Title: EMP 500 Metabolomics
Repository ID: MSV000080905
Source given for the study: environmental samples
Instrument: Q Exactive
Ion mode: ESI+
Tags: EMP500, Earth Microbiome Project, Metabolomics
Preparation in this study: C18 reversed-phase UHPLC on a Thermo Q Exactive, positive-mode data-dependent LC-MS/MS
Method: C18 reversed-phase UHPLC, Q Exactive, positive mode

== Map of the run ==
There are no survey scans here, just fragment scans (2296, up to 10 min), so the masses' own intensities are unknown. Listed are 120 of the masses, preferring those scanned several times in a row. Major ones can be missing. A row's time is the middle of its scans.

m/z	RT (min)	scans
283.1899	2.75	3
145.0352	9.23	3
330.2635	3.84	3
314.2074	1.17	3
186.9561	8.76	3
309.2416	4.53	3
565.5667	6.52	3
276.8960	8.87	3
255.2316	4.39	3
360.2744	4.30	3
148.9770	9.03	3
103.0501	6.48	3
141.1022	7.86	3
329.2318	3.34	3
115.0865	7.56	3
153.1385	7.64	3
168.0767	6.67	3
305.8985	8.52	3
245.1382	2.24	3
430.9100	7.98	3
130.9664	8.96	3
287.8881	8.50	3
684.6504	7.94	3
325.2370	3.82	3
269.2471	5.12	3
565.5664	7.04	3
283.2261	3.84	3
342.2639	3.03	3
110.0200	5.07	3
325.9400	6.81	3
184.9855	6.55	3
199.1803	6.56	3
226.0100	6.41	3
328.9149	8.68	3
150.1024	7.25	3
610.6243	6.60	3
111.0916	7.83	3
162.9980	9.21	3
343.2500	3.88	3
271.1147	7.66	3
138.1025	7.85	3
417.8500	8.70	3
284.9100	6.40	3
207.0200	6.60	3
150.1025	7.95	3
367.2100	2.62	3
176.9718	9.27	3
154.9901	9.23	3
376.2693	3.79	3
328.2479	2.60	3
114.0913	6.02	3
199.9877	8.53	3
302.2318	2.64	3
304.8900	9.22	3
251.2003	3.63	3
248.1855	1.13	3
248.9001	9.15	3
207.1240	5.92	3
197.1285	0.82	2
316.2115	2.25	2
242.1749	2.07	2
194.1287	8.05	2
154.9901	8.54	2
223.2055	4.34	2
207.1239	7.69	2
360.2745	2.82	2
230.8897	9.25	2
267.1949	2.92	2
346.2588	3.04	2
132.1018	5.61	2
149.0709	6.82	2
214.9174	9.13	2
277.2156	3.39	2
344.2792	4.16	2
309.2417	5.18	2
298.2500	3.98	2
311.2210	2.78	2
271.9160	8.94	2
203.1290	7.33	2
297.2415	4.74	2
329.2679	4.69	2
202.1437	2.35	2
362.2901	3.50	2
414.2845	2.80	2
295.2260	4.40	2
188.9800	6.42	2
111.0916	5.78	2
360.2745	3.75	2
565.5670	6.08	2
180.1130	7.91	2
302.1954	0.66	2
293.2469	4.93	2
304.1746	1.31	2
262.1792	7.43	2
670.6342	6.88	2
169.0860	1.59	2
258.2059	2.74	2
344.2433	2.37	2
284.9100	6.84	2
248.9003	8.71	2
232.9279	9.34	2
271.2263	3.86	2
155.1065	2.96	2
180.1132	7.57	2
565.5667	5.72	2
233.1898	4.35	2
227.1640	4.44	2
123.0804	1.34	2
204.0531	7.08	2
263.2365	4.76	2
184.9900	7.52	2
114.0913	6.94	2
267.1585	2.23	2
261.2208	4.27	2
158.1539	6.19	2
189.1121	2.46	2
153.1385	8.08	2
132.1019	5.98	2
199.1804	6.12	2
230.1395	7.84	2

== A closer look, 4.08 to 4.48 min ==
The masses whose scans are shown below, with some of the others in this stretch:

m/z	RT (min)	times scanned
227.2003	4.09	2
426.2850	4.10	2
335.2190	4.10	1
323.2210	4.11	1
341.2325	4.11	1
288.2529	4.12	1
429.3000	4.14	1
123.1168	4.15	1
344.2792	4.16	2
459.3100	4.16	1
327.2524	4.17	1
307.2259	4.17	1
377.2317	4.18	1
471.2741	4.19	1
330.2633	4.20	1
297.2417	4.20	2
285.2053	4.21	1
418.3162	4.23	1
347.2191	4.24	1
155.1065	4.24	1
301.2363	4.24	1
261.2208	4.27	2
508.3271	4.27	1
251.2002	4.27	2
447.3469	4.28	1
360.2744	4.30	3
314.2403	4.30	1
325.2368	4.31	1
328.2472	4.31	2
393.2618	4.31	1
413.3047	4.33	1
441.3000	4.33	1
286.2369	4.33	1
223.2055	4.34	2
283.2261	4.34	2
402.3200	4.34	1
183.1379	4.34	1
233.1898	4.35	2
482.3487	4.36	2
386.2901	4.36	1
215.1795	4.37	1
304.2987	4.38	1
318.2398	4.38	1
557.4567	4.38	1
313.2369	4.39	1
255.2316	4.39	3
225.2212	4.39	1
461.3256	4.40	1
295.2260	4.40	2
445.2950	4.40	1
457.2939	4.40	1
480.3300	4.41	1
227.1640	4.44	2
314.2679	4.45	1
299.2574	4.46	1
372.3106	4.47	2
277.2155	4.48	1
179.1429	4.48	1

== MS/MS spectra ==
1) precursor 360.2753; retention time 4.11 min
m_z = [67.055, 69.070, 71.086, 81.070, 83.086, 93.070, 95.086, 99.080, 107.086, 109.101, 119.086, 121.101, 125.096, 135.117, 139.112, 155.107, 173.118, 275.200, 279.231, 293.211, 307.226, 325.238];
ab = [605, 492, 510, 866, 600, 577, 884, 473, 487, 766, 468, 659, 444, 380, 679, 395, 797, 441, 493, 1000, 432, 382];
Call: Tentatively the lipid FA 18:2;O3 methyl ester (C19H34O5, [M+NH4]+). (p = 0.51).
Annotated peaks:
- 67.055 = C5H7+
- 69.070 = C5H9+
- 71.086 = C5H11+
- 81.070 = C6H9+
- 83.086 = C6H11+
- 93.070 = C7H9+
- 95.086 = C7H11+
- 99.080 = C6H11O+
- 107.086 = C8H11+
- 109.101 = C8H13+
- 119.086 = C9H11+
- 125.096 = C8H13O+
- 135.117 = C10H15+
- 139.112 = C9H15O+
- 155.107 = C9H15O2+
- 173.118 = C9H17O3+
- 275.200 = C18H27O2+
- 279.231 = C18H31O2+
- 293.211 = C18H29O3+
- 307.226 = C19H31O3+ loss of 2 H2O + NH3
- 325.238 = C19H33O4+ loss of H2O + NH3

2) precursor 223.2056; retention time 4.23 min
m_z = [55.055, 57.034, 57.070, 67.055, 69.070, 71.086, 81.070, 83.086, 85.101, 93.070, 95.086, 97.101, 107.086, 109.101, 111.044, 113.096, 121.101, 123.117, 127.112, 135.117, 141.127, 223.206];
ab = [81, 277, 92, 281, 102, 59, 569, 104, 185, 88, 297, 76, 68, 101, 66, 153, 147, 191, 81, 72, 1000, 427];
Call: Ion formula C15H27O+; adduct and structure open. (p = 1.00).
Annotated peaks:
- 55.055 = C4H7+
- 57.034 = C3H5O+
- 57.070 = C4H9+
- 67.055 = C5H7+
- 69.070 = C5H9+
- 71.086 = C5H11+
- 81.070 = C6H9+
- 83.086 = C6H11+
- 85.101 = C6H13+
- 93.070 = C7H9+
- 95.086 = C7H11+
- 97.101 = C7H13+
- 107.086 = C8H11+
- 109.101 = C8H13+
- 113.096 = C7H13O+
- 123.117 = C9H15+
- 127.112 = C8H15O+ loss of C7H12
- 135.117 = C10H15+ loss of C5H12O
- 141.127 = C9H17O+ loss of C6H10
- 223.206 = precursor

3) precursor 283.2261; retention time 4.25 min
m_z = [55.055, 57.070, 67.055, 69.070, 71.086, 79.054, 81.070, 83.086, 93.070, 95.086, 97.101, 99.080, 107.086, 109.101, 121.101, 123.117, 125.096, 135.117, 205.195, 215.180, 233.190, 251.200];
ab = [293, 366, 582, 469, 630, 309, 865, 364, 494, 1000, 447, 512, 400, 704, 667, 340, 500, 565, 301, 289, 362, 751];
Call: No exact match. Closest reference: FA 18:3;O ([M+H]+ 295.2268), shifted by -12.0000 (-C). Formula C17H30O3, [M+H]+. Treat the relationship as a lead only.
Annotated peaks:
- 55.055 = C4H7+
- 57.070 = C4H9+
- 67.055 = C5H7+
- 69.070 = C5H9+
- 71.086 = C5H11+
- 79.054 = C6H7+
- 81.070 = C6H9+
- 83.086 = C6H11+
- 93.070 = C7H9+
- 95.086 = C7H11+
- 97.101 = C7H13+
- 99.080 = C6H11O+
- 107.086 = C8H11+
- 109.101 = C8H13+
- 123.117 = C9H15+
- 125.096 = C8H13O+
- 135.117 = C10H15+

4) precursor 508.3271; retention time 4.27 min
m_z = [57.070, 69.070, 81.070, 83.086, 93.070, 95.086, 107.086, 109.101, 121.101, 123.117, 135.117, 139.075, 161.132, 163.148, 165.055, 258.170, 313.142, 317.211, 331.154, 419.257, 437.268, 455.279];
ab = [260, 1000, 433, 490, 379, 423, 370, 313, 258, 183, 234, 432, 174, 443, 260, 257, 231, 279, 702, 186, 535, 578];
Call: Ion formula probably C28H46NO7+. (p = 0.55).
Annotated peaks:
- 57.070 = C4H9+
- 69.070 = C5H9+
- 81.070 = C6H9+
- 83.086 = C6H11+
- 93.070 = C7H9+
- 95.086 = C7H11+
- 107.086 = C8H11+
- 109.101 = C8H13+
- 123.117 = C9H15+
- 135.117 = C10H15+
- 139.075 = C8H11O2+
- 161.132 = C12H17+
- 163.148 = C12H19+
- 165.055 = C9H9O3+
- 258.170 = C13H24NO4+
- 317.211 = C20H29O3+
- 419.257 = C28H35O3+
- 437.268 = C28H37O4+
- 455.279 = C28H39O5+ loss of 2 H2O + NH3

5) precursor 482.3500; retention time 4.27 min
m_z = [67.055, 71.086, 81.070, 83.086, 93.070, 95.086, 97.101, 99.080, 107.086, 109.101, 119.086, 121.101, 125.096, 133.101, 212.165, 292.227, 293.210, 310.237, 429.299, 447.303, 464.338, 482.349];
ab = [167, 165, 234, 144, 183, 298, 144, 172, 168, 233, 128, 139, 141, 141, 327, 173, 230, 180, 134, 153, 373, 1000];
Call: Ion formula probably C27H48NO6+. This scan alone may not settle the call. (p = 0.77).
Annotated peaks:
- 67.055 = C5H7+
- 71.086 = C5H11+
- 81.070 = C6H9+
- 83.086 = C6H11+
- 93.070 = C7H9+
- 95.086 = C7H11+
- 97.101 = C7H13+
- 99.080 = C6H11O+
- 107.086 = C8H11+
- 109.101 = C8H13+
- 119.086 = C9H11+
- 125.096 = C8H13O+
- 133.101 = C10H13+
- 212.165 = C12H22NO2+
- 292.227 = C18H30NO2+
- 293.210 = C18H29O3+
- 310.237 = C18H32NO3+
- 429.299 = C27H41O4+ loss of 2 H2O + NH3
- 464.338 = C27H46NO5+ loss of H2O
- 482.349 = precursor

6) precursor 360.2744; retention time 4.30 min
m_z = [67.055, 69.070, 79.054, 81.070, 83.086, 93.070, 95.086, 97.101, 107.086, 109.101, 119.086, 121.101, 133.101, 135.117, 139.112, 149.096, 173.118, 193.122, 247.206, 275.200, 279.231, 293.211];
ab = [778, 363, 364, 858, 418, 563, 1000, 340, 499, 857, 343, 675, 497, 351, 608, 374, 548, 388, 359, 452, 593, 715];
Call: Tentatively the lipid FA 18:2;O3 methyl ester (C19H34O5, [M+NH4]+). (p = 0.51).
Annotated peaks:
- 67.055 = C5H7+
- 69.070 = C5H9+
- 79.054 = C6H7+
- 81.070 = C6H9+
- 83.086 = C6H11+
- 93.070 = C7H9+
- 95.086 = C7H11+
- 97.101 = C7H13+
- 107.086 = C8H11+
- 109.101 = C8H13+
- 119.086 = C9H11+
- 133.101 = C10H13+
- 135.117 = C10H15+
- 139.112 = C9H15O+
- 149.096 = C10H13O+
- 173.118 = C9H17O3+
- 193.122 = C12H17O2+
- 247.206 = C17H27O+
- 275.200 = C18H27O2+
- 279.231 = C18H31O2+
- 293.211 = C18H29O3+

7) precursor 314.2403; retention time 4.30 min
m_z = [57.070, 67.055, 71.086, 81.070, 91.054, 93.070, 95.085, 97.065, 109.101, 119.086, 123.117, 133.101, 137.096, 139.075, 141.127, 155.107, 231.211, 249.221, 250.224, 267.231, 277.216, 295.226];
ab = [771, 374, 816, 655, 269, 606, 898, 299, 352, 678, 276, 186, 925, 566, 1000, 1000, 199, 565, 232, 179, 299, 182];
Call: Ion formula probably C18H33O4+. What was isolated is the M+1 isotope of that ion. (p = 0.58)

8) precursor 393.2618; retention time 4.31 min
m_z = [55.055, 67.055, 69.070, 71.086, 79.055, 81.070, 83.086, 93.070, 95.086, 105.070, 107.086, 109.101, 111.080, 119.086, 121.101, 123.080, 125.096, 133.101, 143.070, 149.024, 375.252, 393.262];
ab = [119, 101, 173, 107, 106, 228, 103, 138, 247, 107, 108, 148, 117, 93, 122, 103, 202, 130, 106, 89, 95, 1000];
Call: Precursor loses H2O to 375.252. Low-mass fragments fit 143.070 C7H11O3+, 133.101 C10H13+, 125.096 C8H13O+, 119.086 C9H11+, 111.080 C7H11O+, 109.101 C8H13+, 107.086 C8H11+, 105.070 C8H9+, 95.086 C7H11+, 93.070 C7H9+, 83.086 C6H11+, 81.070 C6H9+, 79.055 C6H7+, 71.086 C5H11+, 69.070 C5H9+, 67.055 C5H7+, 55.055 C4H7+. No formula scored well. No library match.

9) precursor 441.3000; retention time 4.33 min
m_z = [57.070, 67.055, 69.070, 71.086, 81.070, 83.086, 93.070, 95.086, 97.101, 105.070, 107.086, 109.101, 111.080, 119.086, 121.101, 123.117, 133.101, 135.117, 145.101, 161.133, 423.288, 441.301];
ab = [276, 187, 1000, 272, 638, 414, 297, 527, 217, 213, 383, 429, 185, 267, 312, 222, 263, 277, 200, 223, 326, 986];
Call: Ion formula C28H41O4+; adduct and structure open. (p = 0.99). Class: Steroids and steroid derivatives.
Annotated peaks:
- 57.070 = C4H9+
- 67.055 = C5H7+
- 69.070 = C5H9+
- 71.086 = C5H11+
- 81.070 = C6H9+
- 83.086 = C6H11+
- 93.070 = C7H9+
- 95.086 = C7H11+
- 97.101 = C7H13+
- 105.070 = C8H9+
- 107.086 = C8H11+
- 109.101 = C8H13+
- 111.080 = C7H11O+
- 119.086 = C9H11+
- 123.117 = C9H15+
- 133.101 = C10H13+
- 135.117 = C10H15+
- 145.101 = C11H13+
- 161.133 = C12H17+
- 423.288 = C28H39O3+ loss of H2O
- 441.301 = precursor

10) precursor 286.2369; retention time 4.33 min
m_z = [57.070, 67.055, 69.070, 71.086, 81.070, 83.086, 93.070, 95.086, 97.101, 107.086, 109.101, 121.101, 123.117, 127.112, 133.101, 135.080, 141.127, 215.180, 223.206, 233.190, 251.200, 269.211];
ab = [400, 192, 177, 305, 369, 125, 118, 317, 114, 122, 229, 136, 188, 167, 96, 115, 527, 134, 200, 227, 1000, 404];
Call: Likely formula C16H28O3 ([M+NH4]+, ion C16H32NO3+). (p = 0.99).
Annotated peaks:
- 57.070 = C4H9+
- 67.055 = C5H7+
- 69.070 = C5H9+
- 71.086 = C5H11+
- 81.070 = C6H9+
- 83.086 = C6H11+
- 93.070 = C7H9+
- 95.086 = C7H11+
- 97.101 = C7H13+
- 107.086 = C8H11+
- 109.101 = C8H13+
- 123.117 = C9H15+
- 127.112 = C8H15O+
- 133.101 = C10H13+
- 135.080 = C9H11O+
- 141.127 = C9H17O+
- 215.180 = C16H23+
- 223.206 = C15H27O+ loss of CH5NO2
- 233.190 = C16H25O+ loss of 2 H2O + NH3
- 251.200 = C16H27O2+ loss of H2O + NH3
- 269.211 = C16H29O3+ loss of NH3

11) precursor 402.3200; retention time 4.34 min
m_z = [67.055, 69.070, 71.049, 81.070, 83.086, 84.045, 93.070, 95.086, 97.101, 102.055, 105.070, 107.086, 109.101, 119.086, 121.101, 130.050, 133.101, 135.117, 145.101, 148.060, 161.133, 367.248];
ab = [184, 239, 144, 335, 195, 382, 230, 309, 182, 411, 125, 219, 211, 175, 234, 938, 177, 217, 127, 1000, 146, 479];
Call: Ion formula probably C22H44NO5+. This scan alone may not settle the call. (p = 0.75).
Annotated peaks:
- 67.055 = C5H7+
- 69.070 = C5H9+
- 71.049 = C4H7O+
- 81.070 = C6H9+
- 83.086 = C6H11+
- 93.070 = C7H9+
- 95.086 = C7H11+
- 97.101 = C7H13+
- 105.070 = C8H9+
- 107.086 = C8H11+
- 109.101 = C8H13+
- 119.086 = C9H11+
- 133.101 = C10H13+
- 135.117 = C10H15+
- 145.101 = C11H13+
- 161.133 = C12H17+

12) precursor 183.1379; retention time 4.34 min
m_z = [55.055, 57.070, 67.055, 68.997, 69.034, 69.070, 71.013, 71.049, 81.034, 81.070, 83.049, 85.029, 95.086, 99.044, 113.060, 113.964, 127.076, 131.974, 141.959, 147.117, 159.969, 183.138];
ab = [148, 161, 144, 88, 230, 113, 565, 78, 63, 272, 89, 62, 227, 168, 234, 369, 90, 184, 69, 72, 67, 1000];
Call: Ion formula C11H19O2+; adduct and structure open. (p = 0.99).
Annotated peaks:
- 55.055 = C4H7+
- 57.070 = C4H9+
- 67.055 = C5H7+
- 68.997 = C3HO2+
- 69.034 = C4H5O+
- 69.070 = C5H9+
- 71.013 = C3H3O2+
- 71.049 = C4H7O+
- 81.034 = C5H5O+
- 81.070 = C6H9+
- 83.049 = C5H7O+
- 85.029 = C4H5O2+ loss of C7H14
- 95.086 = C7H11+ loss of C4H8O2
- 99.044 = C5H7O2+ loss of C6H12
- 113.060 = C6H9O2+ loss of C5H10
- 127.076 = C7H11O2+ loss of C4H8
- 147.117 = C11H15+ loss of 2 H2O
- 183.138 = precursor

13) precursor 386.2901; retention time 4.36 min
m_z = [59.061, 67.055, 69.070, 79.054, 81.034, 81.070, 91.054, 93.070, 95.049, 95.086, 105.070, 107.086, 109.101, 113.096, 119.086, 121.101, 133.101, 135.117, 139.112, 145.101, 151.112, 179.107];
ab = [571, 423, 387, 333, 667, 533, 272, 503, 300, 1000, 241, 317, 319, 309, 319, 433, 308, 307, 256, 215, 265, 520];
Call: Likely formula C21H36O5 ([M+NH4]+, ion C21H40NO5+). (p = 0.94).
Annotated peaks:
- 67.055 = C5H7+
- 69.070 = C5H9+
- 79.054 = C6H7+
- 81.034 = C5H5O+
- 81.070 = C6H9+
- 91.054 = C7H7+
- 93.070 = C7H9+
- 95.049 = C6H7O+
- 95.086 = C7H11+
- 105.070 = C8H9+
- 107.086 = C8H11+
- 109.101 = C8H13+
- 113.096 = C7H13O+
- 119.086 = C9H11+
- 133.101 = C10H13+
- 135.117 = C10H15+
- 139.112 = C9H15O+
- 145.101 = C11H13+
- 151.112 = C10H15O+
- 179.107 = C11H15O2+

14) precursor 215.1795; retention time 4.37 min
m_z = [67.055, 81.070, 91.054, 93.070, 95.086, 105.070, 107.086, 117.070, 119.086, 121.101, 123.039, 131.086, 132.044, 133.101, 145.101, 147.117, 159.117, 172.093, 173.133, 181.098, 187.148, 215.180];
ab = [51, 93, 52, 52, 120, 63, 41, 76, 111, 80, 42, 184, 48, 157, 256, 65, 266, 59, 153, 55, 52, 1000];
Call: Ion formula C16H23+; adduct and structure open. (p = 1.00).
Annotated peaks:
- 67.055 = C5H7+
- 81.070 = C6H9+
- 91.054 = C7H7+
- 93.070 = C7H9+
- 95.086 = C7H11+
- 105.070 = C8H9+
- 107.086 = C8H11+
- 117.070 = C9H9+ loss of C7H14
- 119.086 = C9H11+ loss of C7H12
- 131.086 = C10H11+ loss of C6H12
- 133.101 = C10H13+ loss of C6H10
- 145.101 = C11H13+ loss of C5H10
- 147.117 = C11H15+ loss of C5H8
- 159.117 = C12H15+ loss of C4H8
- 173.133 = C13H17+ loss of C3H6
- 187.148 = C14H19+ loss of C2H4
- 215.180 = precursor

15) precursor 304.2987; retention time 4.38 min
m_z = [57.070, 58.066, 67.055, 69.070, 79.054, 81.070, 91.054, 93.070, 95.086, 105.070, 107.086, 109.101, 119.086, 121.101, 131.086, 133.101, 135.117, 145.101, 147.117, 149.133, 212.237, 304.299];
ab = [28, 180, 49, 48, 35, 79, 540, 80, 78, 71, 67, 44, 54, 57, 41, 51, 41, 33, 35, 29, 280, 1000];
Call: [M]+ of C21H38N; probably Benzododecinium, CCCCCCCCCCCC[N+](C)(C)Cc1ccccc1 or a near isomer. (p = 0.81). Class: Benzene and substituted derivatives. This scan alone may not settle the call.
Annotated peaks:
- 57.070 = C4H9+
- 58.066 = C3H8N+
- 67.055 = C5H7+
- 69.070 = C5H9+
- 79.054 = C6H7+
- 81.070 = C6H9+
- 91.054 = C7H7+
- 93.070 = C7H9+
- 95.086 = C7H11+
- 105.070 = C8H9+
- 107.086 = C8H11+
- 109.101 = C8H13+
- 119.086 = C9H11+
- 131.086 = C10H11+
- 133.101 = C10H13+
- 135.117 = C10H15+
- 145.101 = C11H13+
- 147.117 = C11H15+
- 149.133 = C11H17+
- 212.237 = C14H30N+ loss of C7H8
- 304.299 = precursor

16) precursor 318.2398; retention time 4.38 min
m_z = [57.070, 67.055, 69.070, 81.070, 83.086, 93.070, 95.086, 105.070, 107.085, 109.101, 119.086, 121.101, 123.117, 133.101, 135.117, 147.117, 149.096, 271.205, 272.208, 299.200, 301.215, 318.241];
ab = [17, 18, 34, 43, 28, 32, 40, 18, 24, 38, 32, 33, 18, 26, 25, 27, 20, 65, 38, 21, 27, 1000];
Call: Ion formula C18H33NNaO2+; adduct and structure open. Another ion of the same compound would help confirm this. (p = 0.98).
Annotated peaks:
- 57.070 = C4H9+
- 67.055 = C5H7+
- 69.070 = C5H9+
- 81.070 = C6H9+
- 83.086 = C6H11+
- 93.070 = C7H9+
- 95.086 = C7H11+
- 105.070 = C8H9+
- 107.085 = C8H11+
- 109.101 = C8H13+
- 119.086 = C9H11+
- 123.117 = C9H15+
- 133.101 = C10H13+
- 135.117 = C10H15+
- 147.117 = C11H15+
- 149.096 = C10H13O+
- 301.215 = C18H30NaO2+ loss of NH3
- 318.241 = precursor

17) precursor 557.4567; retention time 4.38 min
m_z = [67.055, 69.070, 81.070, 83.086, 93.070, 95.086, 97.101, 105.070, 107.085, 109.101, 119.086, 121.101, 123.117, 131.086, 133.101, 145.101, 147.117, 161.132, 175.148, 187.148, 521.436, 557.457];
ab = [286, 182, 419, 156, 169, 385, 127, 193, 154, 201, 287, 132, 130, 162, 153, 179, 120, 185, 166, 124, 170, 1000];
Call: Ion formula C36H61O4+; adduct and structure open. (p = 1.00).
Annotated peaks:
- 67.055 = C5H7+
- 69.070 = C5H9+
- 81.070 = C6H9+
- 83.086 = C6H11+
- 93.070 = C7H9+
- 95.086 = C7H11+
- 97.101 = C7H13+
- 105.070 = C8H9+
- 107.085 = C8H11+
- 109.101 = C8H13+
- 119.086 = C9H11+
- 123.117 = C9H15+
- 131.086 = C10H11+
- 133.101 = C10H13+
- 145.101 = C11H13+
- 147.117 = C11H15+
- 161.132 = C12H17+
- 175.148 = C13H19+
- 187.148 = C14H19+
- 521.436 = C36H57O2+ loss of 2 H2O
- 557.457 = precursor

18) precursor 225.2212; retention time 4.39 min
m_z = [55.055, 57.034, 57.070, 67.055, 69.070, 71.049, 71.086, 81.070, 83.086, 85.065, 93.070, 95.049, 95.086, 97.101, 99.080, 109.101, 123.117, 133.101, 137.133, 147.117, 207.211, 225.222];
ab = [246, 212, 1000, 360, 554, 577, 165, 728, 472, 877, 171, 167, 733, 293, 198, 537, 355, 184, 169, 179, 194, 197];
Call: Ion formula C15H29O+; adduct and structure open. (p = 1.00).
Annotated peaks:
- 55.055 = C4H7+
- 57.034 = C3H5O+
- 57.070 = C4H9+
- 67.055 = C5H7+
- 69.070 = C5H9+
- 71.049 = C4H7O+
- 71.086 = C5H11+
- 81.070 = C6H9+
- 83.086 = C6H11+
- 85.065 = C5H9O+
- 93.070 = C7H9+
- 95.086 = C7H11+
- 97.101 = C7H13+
- 99.080 = C6H11O+
- 109.101 = C8H13+
- 123.117 = C9H15+
- 137.133 = C10H17+ loss of C5H12O
- 207.211 = C15H27+ loss of H2O
- 225.222 = precursor

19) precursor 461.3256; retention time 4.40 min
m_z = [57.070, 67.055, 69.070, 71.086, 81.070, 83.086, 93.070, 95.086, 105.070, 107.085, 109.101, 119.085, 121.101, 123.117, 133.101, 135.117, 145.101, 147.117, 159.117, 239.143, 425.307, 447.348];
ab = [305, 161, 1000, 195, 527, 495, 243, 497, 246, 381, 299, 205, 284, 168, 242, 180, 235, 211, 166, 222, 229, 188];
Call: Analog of Ergosterol peroxide (CC(C)C(C)C=CC(C)C1CCC2C1(C)CCC1C23C=CC2(CC(O)CCC12C)OO3); mass difference +31.9898, +O2. Likely C28H44O5, observed as [M+H]+. The link is tentative.
Annotated peaks:
- 57.070 = C4H9+
- 67.055 = C5H7+
- 69.070 = C5H9+
- 81.070 = C6H9+
- 83.086 = C6H11+
- 93.070 = C7H9+
- 95.086 = C7H11+
- 105.070 = C8H9+
- 107.085 = C8H11+
- 109.101 = C8H13+
- 119.085 = C9H11+
- 123.117 = C9H15+
- 133.101 = C10H13+
- 135.117 = C10H15+
- 145.101 = C11H13+
- 147.117 = C11H15+
- 159.117 = C12H15+
- 425.307 = C28H41O3+ loss of 2 H2O

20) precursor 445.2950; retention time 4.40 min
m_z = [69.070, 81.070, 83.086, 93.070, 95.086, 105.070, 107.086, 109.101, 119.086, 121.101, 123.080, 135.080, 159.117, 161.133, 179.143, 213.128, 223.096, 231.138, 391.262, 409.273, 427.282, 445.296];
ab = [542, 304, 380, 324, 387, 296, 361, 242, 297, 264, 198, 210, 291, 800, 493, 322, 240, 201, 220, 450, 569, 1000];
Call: Ion formula C27H41O5+; adduct and structure open. Possibly formed in the source. (p = 0.90).
Annotated peaks:
- 69.070 = C5H9+
- 81.070 = C6H9+
- 83.086 = C6H11+
- 93.070 = C7H9+
- 95.086 = C7H11+
- 105.070 = C8H9+
- 107.086 = C8H11+
- 109.101 = C8H13+
- 119.086 = C9H11+
- 123.080 = C8H11O+
- 135.080 = C9H11O+
- 159.117 = C12H15+
- 161.133 = C12H17+
- 179.143 = C12H19O+
- 213.128 = C15H17O+
- 223.096 = C12H15O4+
- 231.138 = C15H19O2+
- 391.262 = C27H35O2+ loss of 3 H2O
- 409.273 = C27H37O3+ loss of 2 H2O
- 427.282 = C27H39O4+ loss of H2O
- 445.296 = precursor

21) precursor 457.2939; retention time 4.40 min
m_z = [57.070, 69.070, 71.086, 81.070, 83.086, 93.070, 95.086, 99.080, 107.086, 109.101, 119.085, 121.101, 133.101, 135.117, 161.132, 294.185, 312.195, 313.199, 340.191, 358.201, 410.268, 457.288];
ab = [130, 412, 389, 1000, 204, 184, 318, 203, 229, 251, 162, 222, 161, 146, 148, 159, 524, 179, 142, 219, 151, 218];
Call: Ion formula probably C28H41O5+. (p = 0.55).
Annotated peaks:
- 57.070 = C4H9+
- 69.070 = C5H9+
- 71.086 = C5H11+
- 81.070 = C6H9+
- 83.086 = C6H11+
- 93.070 = C7H9+
- 95.086 = C7H11+
- 99.080 = C6H11O+
- 107.086 = C8H11+
- 109.101 = C8H13+
- 119.085 = C9H11+
- 133.101 = C10H13+
- 135.117 = C10H15+
- 161.132 = C12H17+

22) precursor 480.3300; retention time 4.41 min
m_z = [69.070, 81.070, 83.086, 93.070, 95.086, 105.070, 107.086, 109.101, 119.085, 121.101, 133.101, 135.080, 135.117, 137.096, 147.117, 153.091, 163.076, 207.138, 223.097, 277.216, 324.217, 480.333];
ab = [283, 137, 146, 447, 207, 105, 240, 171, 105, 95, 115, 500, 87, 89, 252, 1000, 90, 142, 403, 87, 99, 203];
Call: Likely formula C27H42O6 ([M+NH4]+, ion C27H46NO6+). (p = 0.85).
Annotated peaks:
- 69.070 = C5H9+
- 81.070 = C6H9+
- 83.086 = C6H11+
- 93.070 = C7H9+
- 95.086 = C7H11+
- 105.070 = C8H9+
- 107.086 = C8H11+
- 109.101 = C8H13+
- 119.085 = C9H11+
- 133.101 = C10H13+
- 135.080 = C9H11O+
- 135.117 = C10H15+
- 137.096 = C9H13O+
- 147.117 = C11H15+
- 153.091 = C9H13O2+
- 163.076 = C10H11O2+
- 207.138 = C13H19O2+
- 223.097 = C12H15O4+
- 277.216 = C18H29O2+
- 324.217 = C18H30NO4+
- 480.333 = precursor

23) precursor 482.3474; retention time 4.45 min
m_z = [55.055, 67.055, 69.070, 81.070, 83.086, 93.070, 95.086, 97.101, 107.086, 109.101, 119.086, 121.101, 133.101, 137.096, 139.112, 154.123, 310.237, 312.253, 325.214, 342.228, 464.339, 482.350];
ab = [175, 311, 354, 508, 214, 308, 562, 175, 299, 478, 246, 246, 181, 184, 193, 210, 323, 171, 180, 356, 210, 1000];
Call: Ion formula C27H48NO6+; adduct and structure open. (p = 0.99).
Annotated peaks:
- 55.055 = C4H7+
- 67.055 = C5H7+
- 69.070 = C5H9+
- 81.070 = C6H9+
- 83.086 = C6H11+
- 93.070 = C7H9+
- 95.086 = C7H11+
- 97.101 = C7H13+
- 107.086 = C8H11+
- 109.101 = C8H13+
- 119.086 = C9H11+
- 133.101 = C10H13+
- 137.096 = C9H13O+
- 139.112 = C9H15O+
- 154.123 = C9H16NO+
- 310.237 = C18H32NO3+
- 312.253 = C18H34NO3+
- 342.228 = C18H32NO5+
- 464.339 = C27H46NO5+ loss of H2O
- 482.350 = precursor

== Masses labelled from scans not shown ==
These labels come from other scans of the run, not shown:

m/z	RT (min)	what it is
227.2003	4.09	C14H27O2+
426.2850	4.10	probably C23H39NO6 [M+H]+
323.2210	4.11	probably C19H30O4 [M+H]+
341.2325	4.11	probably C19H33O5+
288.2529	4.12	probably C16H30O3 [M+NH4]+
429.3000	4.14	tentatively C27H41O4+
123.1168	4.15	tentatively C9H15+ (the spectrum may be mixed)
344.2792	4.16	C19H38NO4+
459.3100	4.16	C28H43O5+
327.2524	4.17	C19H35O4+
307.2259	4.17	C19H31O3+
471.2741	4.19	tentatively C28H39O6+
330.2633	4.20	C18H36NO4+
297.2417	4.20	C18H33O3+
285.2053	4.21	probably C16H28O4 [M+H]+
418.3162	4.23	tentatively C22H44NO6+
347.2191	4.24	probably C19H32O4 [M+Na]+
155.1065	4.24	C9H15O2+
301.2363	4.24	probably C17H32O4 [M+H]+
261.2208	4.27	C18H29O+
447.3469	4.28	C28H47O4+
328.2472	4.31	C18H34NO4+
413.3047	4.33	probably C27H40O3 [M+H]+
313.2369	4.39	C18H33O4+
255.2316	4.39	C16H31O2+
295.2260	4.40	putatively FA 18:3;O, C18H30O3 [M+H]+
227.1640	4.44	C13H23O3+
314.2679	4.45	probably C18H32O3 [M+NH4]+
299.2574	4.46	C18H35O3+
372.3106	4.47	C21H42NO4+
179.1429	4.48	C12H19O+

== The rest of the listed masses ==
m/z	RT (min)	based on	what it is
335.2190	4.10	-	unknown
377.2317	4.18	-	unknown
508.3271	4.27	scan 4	tentatively C28H46NO7+
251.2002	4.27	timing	probably [M+H-H2O]+ of the molecule that gives 286.2369 (C16H28O3)
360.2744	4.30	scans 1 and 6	tentatively FA 18:2;O3 methyl ester, C19H34O5 [M+NH4]+
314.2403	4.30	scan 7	perhaps an isotope peak of C18H33O4+
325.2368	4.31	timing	probably [M+H-H2O]+ of the molecule that gives 360.2744 (tentatively FA 18:2;O3 methyl ester)
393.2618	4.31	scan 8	unknown
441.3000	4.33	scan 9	C28H41O4+
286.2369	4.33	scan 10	probably C16H28O3 [M+NH4]+
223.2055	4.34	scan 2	C15H27O+
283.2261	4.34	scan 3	probably C17H30O3 [M+H]+
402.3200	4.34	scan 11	tentatively C22H44NO5+
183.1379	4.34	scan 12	C11H19O2+
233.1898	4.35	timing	probably [M+H-2H2O]+ of the molecule that gives 286.2369 (C16H28O3)
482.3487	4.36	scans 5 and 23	tentatively C27H48NO6+
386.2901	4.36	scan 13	probably C21H36O5 [M+NH4]+
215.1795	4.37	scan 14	C16H23+
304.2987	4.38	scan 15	likely Benzododecinium or an isomer, C21H38N [M]+, usually a lab contaminant
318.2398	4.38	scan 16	probably C18H33NNaO2+
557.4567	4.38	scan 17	C36H61O4+
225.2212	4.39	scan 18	C15H29O+
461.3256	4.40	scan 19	probably C28H44O5 [M+H]+
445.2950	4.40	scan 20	probably C27H41O5+
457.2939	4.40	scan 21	tentatively C28H41O5+
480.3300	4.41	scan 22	probably C27H42O6 [M+NH4]+
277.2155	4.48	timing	probably [M+H-H2O]+ of the molecule that gives 295.2260 (putatively FA 18:3;O)

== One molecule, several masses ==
- At 4.30 min, 2 masses probably come from one molecule, tentatively FA 18:2;O3 methyl ester (C19H34O5): 360.2744 [M+NH4]+ and 325.2368 [M+H-H2O]+.
- At 4.33 min, 3 masses probably come from one molecule, C16H28O3: 286.2369 [M+NH4]+, 251.2002 [M+H-H2O]+ and 233.1898 [M+H-2H2O]+.
- At 4.40 min, 2 masses probably come from one molecule, putatively FA 18:3;O (C18H30O3): 295.2260 [M+H]+ and 277.2155 [M+H-H2O]+.